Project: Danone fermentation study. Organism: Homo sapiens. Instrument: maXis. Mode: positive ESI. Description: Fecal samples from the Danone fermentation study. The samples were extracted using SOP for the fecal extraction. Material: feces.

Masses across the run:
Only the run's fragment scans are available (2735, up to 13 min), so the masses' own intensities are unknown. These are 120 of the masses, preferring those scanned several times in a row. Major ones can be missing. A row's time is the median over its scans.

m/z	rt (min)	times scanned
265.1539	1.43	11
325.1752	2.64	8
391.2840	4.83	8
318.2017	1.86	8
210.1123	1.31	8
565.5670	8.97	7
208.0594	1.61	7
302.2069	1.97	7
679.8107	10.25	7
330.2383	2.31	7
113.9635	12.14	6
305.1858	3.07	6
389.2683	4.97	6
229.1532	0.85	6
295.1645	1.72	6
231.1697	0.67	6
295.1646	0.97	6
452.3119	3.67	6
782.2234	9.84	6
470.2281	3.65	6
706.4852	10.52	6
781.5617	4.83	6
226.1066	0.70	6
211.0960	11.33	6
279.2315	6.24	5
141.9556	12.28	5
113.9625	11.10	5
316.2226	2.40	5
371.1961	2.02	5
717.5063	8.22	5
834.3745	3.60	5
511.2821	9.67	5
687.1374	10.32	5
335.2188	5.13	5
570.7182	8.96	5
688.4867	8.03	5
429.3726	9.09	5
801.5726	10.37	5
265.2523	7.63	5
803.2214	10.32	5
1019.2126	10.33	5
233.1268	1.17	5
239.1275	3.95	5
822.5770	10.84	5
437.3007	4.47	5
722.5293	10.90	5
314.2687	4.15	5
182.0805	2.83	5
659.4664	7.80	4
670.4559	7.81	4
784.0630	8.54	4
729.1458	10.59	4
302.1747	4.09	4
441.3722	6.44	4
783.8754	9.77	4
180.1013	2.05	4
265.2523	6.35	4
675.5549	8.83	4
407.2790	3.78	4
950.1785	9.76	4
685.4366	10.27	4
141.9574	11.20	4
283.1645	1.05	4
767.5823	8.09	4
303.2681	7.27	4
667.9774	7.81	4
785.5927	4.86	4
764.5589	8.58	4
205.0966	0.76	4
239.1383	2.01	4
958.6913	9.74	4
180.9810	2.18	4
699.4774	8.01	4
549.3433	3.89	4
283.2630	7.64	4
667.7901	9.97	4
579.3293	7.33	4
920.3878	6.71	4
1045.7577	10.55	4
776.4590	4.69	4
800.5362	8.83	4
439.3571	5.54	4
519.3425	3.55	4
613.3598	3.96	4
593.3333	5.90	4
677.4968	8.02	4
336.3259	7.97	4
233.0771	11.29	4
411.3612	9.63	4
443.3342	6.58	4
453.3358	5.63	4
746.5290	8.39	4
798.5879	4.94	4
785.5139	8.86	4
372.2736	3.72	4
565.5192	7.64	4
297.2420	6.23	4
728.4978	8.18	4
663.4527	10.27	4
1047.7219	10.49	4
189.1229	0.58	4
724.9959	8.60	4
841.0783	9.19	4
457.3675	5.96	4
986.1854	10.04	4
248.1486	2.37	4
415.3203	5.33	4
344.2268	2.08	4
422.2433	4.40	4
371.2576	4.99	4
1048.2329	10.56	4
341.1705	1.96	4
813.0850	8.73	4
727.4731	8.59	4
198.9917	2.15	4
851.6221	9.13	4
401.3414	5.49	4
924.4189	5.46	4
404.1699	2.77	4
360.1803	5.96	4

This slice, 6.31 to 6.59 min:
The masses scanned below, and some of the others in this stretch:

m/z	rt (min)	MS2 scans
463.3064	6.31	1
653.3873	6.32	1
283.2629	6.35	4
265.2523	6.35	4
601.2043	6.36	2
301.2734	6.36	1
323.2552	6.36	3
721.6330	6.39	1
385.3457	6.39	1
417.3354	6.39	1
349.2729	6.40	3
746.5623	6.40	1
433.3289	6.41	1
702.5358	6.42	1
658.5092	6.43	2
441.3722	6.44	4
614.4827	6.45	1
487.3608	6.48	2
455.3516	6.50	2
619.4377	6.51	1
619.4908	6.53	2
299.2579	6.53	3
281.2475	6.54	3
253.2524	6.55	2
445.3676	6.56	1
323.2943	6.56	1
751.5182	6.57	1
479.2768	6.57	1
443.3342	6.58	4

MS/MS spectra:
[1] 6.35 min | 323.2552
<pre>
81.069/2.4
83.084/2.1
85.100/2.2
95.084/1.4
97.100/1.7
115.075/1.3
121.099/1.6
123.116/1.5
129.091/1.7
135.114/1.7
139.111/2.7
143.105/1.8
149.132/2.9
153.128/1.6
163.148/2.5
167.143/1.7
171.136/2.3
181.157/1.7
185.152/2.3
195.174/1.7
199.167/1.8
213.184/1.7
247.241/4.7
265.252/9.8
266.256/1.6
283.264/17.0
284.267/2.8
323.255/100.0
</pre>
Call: Best ion formula, uncertain: C18H36NaO3+.

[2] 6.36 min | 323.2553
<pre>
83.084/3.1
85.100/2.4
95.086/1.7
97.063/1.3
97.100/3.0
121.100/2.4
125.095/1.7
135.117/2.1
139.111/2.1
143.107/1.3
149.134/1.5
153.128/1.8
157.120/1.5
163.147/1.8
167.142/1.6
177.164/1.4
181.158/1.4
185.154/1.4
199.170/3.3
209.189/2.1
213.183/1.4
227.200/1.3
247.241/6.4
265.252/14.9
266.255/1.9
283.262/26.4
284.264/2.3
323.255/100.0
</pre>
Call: Best ion formula, uncertain: C18H36NaO3+. Estimated probability 0.85.
Peak assignments: 83.084: C6H11+; 85.100: C6H13+; 97.100: C7H13+; 121.100: C9H13+; 125.095: C8H13O+; 135.117: C10H15+; 139.111: C9H15O+; 163.147: C12H19+; 167.142: C11H19O+; 177.164: C13H21+; 181.158: C12H21O+; 209.189: C14H25O+; 213.183: C13H25O2+; 227.200: C14H27O2+ (C4H9NaO lost); 247.241: C18H31+; 265.252: C18H33O+; 283.262: C18H35O2+ (HNaO lost); 323.255: C18H36NaO3+ precursor

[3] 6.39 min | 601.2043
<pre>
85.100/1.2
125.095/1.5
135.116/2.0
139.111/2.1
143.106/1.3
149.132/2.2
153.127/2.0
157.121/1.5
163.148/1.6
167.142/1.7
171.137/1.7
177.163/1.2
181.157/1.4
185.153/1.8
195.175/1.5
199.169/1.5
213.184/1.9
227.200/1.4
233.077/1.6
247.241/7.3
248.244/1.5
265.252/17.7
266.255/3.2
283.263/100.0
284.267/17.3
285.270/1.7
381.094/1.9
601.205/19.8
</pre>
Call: Best ion formula, uncertain: C32H34NaO10+. A better scan would help confirm this. Some main peaks are unassigned, so the spectrum may be mixed.

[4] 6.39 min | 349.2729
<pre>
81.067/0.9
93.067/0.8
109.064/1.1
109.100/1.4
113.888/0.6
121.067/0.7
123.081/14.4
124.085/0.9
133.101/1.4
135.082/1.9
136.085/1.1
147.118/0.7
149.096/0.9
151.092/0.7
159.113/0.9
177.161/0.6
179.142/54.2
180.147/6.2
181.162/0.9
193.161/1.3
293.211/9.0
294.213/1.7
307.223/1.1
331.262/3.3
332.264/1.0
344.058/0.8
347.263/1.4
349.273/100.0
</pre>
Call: Tentatively 12,15-Epoxy-13,14-dimethyleicosa-10,12,14-trienoic acid, CCCCCc1oc(C=CCCCCCCCCC(=O)O)c(C)c1C or a related isomer (C22H36O3, [M+H]+). Estimated probability 0.51.
Peak assignments: 123.081: C8H11O+; 179.142: C12H19O+; 331.262: C22H35O2+ (H2O lost); 349.273: C22H37O3+ precursor
Candidates for C22H36O3 [M+H]+, with the chance of each: 12,15-Epoxy-13,14-dimethyleicosa-10,12,14-trienoic acid, CCCCCc1oc(C=CCCCCCCCCC(=O)O)c(C)c1C (41%); 10-(4-octylfuran-3-yl)dec-8-enoic acid, CCCCCCCCc1cocc1CC=CCCCCCCC(=O)O (4%); something else (55%)

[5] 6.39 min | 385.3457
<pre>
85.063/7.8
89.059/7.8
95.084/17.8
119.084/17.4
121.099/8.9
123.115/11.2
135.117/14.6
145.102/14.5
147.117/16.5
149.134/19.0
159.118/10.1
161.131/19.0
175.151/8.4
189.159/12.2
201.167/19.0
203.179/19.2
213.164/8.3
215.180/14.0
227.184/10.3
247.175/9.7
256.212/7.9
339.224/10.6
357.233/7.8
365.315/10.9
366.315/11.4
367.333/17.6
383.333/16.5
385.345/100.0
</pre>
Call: Ion formula C27H45O+; adduct and structure open.

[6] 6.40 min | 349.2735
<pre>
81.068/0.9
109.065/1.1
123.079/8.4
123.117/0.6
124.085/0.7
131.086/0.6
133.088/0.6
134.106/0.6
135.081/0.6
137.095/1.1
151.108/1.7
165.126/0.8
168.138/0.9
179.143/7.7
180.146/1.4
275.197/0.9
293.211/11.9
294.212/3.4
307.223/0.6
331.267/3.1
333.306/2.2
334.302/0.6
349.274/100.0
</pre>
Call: Ion formula C22H37O3+; adduct and structure open. A better scan would help confirm this.

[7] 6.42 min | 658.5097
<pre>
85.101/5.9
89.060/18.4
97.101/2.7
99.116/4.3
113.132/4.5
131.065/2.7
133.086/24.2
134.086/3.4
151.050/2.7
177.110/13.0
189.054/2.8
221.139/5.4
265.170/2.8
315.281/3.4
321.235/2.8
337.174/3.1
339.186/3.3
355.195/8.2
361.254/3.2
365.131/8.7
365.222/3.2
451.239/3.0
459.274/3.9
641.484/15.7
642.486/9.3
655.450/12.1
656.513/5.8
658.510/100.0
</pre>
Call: Best ion formula, uncertain: C33H72NO11+.

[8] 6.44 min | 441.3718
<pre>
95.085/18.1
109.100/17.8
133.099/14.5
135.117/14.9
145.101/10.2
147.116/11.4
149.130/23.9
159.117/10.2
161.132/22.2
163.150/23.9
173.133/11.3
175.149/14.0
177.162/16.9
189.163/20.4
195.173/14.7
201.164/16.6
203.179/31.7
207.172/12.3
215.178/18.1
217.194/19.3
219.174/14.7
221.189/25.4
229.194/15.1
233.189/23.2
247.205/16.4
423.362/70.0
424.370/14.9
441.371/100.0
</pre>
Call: Ion formula C30H49O2+; adduct and structure open. Estimated probability 1.00. Class: Prenol lipids.
Peak assignments: 95.085: C7H11+; 135.117: C10H15+; 145.101: C11H13+; 147.116: C11H15+; 159.117: C12H15+; 161.132: C12H17+; 177.162: C13H21+; 189.163: C14H21+; 195.173: C13H23O+; 201.164: C15H21+; 203.179: C15H23+; 215.178: C16H23+; 217.194: C16H25+; 221.189: C15H25O+; 229.194: C17H25+; 233.189: C16H25O+; 441.371: C30H49O2+ precursor

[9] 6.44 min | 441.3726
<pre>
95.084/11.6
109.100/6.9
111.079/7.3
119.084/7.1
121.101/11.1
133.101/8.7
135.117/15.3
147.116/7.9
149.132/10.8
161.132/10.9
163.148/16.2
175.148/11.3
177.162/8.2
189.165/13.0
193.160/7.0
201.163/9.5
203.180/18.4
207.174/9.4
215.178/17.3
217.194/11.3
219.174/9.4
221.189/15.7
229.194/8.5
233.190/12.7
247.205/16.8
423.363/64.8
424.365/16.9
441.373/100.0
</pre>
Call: Ion formula C30H49O2+; adduct and structure open. Estimated probability 1.00.
Peak assignments: 109.100: C8H13+; 111.079: C7H11O+; 119.084: C9H11+; 121.101: C9H13+; 133.101: C10H13+; 147.116: C11H15+; 149.132: C11H17+; 161.132: C12H17+; 163.148: C12H19+; 175.148: C13H19+; 177.162: C13H21+; 201.163: C15H21+; 207.174: C14H23O+; 215.178: C16H23+; 217.194: C16H25+; 219.174: C15H23O+; 221.189: C15H25O+; 229.194: C17H25+; 247.205: C17H27O+; 441.373: C30H49O2+ precursor

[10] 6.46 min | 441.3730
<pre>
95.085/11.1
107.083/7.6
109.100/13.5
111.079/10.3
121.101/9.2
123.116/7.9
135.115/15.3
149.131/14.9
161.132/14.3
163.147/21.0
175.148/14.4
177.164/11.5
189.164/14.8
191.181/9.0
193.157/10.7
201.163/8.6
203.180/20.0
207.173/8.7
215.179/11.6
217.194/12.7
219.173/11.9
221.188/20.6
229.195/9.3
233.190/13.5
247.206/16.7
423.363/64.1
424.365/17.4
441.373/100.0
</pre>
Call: Ion formula C30H49O2+; adduct and structure open. Estimated probability 1.00. Class: Prenol lipids.
Peak assignments: 95.085: C7H11+; 109.100: C8H13+; 121.101: C9H13+; 123.116: C9H15+; 135.115: C10H15+; 149.131: C11H17+; 161.132: C12H17+; 163.147: C12H19+; 175.148: C13H19+; 177.164: C13H21+; 193.157: C13H21O+; 201.163: C15H21+; 207.173: C14H23O+; 215.179: C16H23+; 217.194: C16H25+; 219.173: C15H23O+; 221.188: C15H25O+; 441.373: C30H49O2+ precursor

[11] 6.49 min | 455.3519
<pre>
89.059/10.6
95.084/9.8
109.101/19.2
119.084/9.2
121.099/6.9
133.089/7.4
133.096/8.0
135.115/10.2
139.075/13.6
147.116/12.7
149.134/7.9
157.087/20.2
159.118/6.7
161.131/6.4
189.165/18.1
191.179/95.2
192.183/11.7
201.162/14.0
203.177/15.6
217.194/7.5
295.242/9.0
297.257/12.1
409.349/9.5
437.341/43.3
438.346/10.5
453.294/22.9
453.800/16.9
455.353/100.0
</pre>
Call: Mass differences fit H2O to 437.341. Ranked ion formulas (unconfirmed): C30H47O3+ 0.94. Assuming C30H47O3+: fragment formulas: 437.341 C30H45O2+, 297.257 C22H33+, 217.194 C16H25+, 201.162 C15H21+, 191.179 C14H23+, 161.131 C12H17+, 147.116 C11H15+, 139.075 C8H11O2+, 109.101 C8H13+, 95.084 C7H11+. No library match.

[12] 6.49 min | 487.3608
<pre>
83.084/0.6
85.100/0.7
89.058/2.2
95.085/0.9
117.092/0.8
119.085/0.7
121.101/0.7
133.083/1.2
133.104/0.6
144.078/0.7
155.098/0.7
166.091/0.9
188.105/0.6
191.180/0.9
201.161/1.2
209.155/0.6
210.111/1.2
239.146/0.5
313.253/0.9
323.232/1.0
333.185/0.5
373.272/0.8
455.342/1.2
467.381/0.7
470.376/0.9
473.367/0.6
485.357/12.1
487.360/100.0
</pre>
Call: Best ion formula, uncertain: C25H52NaO7+. Another ion of the same compound would help confirm this.

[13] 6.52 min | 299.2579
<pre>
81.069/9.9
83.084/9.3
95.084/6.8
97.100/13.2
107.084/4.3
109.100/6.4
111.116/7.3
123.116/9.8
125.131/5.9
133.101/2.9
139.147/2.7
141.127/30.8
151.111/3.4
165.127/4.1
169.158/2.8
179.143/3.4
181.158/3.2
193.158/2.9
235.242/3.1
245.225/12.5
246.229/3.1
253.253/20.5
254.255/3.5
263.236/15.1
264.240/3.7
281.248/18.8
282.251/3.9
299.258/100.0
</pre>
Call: Ion C18H35O3+, likely [M+H]+ of C18H34O3; structure open. Estimated probability 0.89.
Peak assignments: 81.069: C6H9+; 83.084: C6H11+; 95.084: C7H11+; 97.100: C7H13+; 107.084: C8H11+; 109.100: C8H13+; 111.116: C8H15+; 123.116: C9H15+; 125.131: C9H17+; 133.101: C10H13+; 139.147: C10H19+; 141.127: C9H17O+; 151.111: C10H15O+; 169.158: C11H21O+; 181.158: C12H21O+; 245.225: C18H29+ (3 H2O lost); 263.236: C18H31O+ (2 H2O lost); 299.258: C18H35O3+ precursor
Candidates for C18H34O3 [M+H]+, with the chance of each: 10-Oxooctadecanoic acid, CCCCCCCCC(=O)CCCCCCCCC(=O)O (26%); FA 18:1+1O, CCCCCCCCC1OC1CCCCCCCC(=O)O (5%); something else (69%)

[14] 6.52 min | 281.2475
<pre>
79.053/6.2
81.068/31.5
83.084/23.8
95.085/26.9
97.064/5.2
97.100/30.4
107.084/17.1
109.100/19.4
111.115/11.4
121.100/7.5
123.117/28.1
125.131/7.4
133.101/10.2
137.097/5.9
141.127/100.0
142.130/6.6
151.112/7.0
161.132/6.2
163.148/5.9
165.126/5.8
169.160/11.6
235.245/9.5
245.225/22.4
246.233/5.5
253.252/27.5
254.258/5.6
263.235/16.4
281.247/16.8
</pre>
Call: Comes out with scan 13, and together they fit one molecule, C18H34O3, as [M+H]+ there and [M+H-H2O]+ here. That would make the ion C18H33O2+.
Peak assignments: 79.053: C6H7+; 95.085: C7H11+; 97.064: C6H9O+; 97.100: C7H13+; 107.084: C8H11+; 109.100: C8H13+; 111.115: C8H15+; 121.100: C9H13+; 123.117: C9H15+; 125.131: C9H17+; 133.101: C10H13+; 141.127: C9H17O+; 163.148: C12H19+; 165.126: C11H17O+; 245.225: C18H29+ (2 H2O lost); 253.252: C17H33O+ (CO lost); 263.235: C18H31O+ (H2O lost); 281.247: C18H33O2+ precursor

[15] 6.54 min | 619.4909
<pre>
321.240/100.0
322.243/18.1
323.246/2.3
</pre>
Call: Elutes with scan 13, and the two masses fit one molecule, C18H34O3, as [M+H]+ there and [2M+Na]+ here. The ion is then C36H68NaO6+.
Peak assignments: 321.240: C20H33O3+

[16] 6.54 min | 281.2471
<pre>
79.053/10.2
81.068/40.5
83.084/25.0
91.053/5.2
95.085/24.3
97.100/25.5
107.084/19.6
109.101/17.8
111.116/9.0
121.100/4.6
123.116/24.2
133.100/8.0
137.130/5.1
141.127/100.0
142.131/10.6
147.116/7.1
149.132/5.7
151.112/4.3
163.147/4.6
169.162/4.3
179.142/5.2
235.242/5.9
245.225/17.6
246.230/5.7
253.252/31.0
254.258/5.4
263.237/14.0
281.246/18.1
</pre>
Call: Comes out with scan 13, and the two masses fit one molecule, C18H34O3, as [M+H]+ there and [M+H-H2O]+ here. So this ion is probably C18H33O2+.
Peak assignments: 83.084: C6H11+; 91.053: C7H7+; 95.085: C7H11+; 97.100: C7H13+; 107.084: C8H11+; 109.101: C8H13+; 111.116: C8H15+; 121.100: C9H13+; 123.116: C9H15+; 133.100: C10H13+; 141.127: C9H17O+; 147.116: C11H15+; 149.132: C11H17+; 151.112: C10H15O+; 163.147: C12H19+; 179.142: C12H19O+; 245.225: C18H29+ (2 H2O lost); 281.246: C18H33O2+ precursor

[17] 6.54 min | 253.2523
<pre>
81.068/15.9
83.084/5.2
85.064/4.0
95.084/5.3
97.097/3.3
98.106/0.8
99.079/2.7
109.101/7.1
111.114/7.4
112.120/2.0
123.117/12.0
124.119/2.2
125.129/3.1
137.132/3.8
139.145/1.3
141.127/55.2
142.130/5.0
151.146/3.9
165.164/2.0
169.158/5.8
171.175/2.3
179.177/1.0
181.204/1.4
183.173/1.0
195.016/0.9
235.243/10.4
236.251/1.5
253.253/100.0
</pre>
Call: Ion formula C17H33O+; adduct and structure open. Possibly formed in the source. Estimated probability 0.96.
Peak assignments: 85.064: C5H9O+; 99.079: C6H11O+; 109.101: C8H13+; 123.117: C9H15+; 137.132: C10H17+; 141.127: C9H17O+; 169.158: C11H21O+ (C6H12 lost); 253.253: C17H33O+ precursor

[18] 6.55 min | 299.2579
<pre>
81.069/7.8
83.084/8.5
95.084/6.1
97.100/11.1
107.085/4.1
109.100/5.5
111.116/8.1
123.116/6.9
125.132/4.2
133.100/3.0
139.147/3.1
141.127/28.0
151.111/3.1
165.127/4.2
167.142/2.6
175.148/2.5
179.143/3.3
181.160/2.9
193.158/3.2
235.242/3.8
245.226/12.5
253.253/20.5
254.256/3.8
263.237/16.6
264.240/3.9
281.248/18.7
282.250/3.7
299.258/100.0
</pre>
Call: Ion C18H35O3+, likely [M+H]+ of C18H34O3; structure open.

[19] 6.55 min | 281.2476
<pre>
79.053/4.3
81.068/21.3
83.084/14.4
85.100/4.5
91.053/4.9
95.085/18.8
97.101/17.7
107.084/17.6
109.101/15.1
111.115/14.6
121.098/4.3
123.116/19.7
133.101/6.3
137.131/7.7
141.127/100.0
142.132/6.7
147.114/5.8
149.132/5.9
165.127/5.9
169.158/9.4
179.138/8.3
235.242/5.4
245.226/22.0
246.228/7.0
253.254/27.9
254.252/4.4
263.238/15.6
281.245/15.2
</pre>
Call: Appears at about the same time as scan 13, and together they fit one molecule, C18H34O3, as [M+H]+ there and [M+H-H2O]+ here. The ion is then C18H33O2+.
Peak assignments: 79.053: C6H7+; 83.084: C6H11+; 85.100: C6H13+; 95.085: C7H11+; 97.101: C7H13+; 107.084: C8H11+; 109.101: C8H13+; 111.115: C8H15+; 123.116: C9H15+; 133.101: C10H13+; 137.131: C10H17+; 141.127: C9H17O+; 149.132: C11H17+; 165.127: C11H17O+; 169.158: C11H21O+; 235.242: C17H31+ (CH2O2 lost); 281.245: C18H33O2+ precursor

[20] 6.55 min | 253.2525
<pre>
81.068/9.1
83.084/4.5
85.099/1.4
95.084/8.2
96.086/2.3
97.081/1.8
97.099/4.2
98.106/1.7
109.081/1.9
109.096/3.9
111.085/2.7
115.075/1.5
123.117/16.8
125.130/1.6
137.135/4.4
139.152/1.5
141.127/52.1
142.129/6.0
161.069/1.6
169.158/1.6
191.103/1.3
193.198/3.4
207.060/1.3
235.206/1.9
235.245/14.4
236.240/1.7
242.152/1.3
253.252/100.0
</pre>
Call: Ion formula C17H33O+; adduct and structure open. Possibly formed in the source. Estimated probability 0.95.
Peak assignments: 83.084: C6H11+; 95.084: C7H11+; 123.117: C9H15+; 141.127: C9H17O+; 253.252: C17H33O+ precursor

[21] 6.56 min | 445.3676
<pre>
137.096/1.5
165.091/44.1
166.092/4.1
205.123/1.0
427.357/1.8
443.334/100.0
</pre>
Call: Ion C29H49O3+, likely [M+H]+ of C29H48O3; structure open. Some main peaks are unassigned, so the spectrum may be mixed.

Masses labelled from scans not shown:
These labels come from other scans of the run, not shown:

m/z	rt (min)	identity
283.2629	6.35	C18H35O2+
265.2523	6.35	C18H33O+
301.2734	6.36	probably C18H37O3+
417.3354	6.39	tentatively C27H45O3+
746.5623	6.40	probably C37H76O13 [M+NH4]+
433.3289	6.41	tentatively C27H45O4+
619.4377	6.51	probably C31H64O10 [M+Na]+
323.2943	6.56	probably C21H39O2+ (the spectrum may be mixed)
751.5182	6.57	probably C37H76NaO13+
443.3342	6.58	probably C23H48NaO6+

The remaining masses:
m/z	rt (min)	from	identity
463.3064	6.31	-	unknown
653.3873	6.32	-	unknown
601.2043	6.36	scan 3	tentatively C32H34NaO10+ (the spectrum may be mixed)
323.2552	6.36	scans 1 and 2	tentatively C18H36NaO3+
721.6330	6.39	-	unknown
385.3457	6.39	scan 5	probably C27H45O+
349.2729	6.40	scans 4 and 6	tentatively 12,15-Epoxy-13,14-dimethyleicosa-10,12,14-trienoic acid or an isomer, C22H36O3 [M+H]+
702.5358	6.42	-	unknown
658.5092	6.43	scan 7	tentatively C33H72NO11+
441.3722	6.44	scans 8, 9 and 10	C30H49O2+
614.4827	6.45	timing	probably [M+NH4]+ of the molecule that gives 619.4377 (C31H64O10)
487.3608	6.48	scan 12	tentatively C25H52NaO7+
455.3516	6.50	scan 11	unknown
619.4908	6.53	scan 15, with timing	probably [2M+Na]+ of the molecule that gives 299.2579 (C18H34O3)
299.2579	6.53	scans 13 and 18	probably C18H34O3 [M+H]+
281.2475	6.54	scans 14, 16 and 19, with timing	probably [M+H-H2O]+ of the molecule that gives 299.2579 (C18H34O3)
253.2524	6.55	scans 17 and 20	probably C17H33O+
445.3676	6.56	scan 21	probably C29H48O3 [M+H]+ (the spectrum may be mixed)
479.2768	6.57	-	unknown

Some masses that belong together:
- At 6.51 min, 2 masses probably come from one molecule, C31H64O10: 619.4377 [M+Na]+ and 614.4827 [M+NH4]+.
- At 6.53 min, 3 masses probably come from one molecule, C18H34O3: 299.2579 [M+H]+, 281.2475 [M+H-H2O]+ and 619.4908 [2M+Na]+.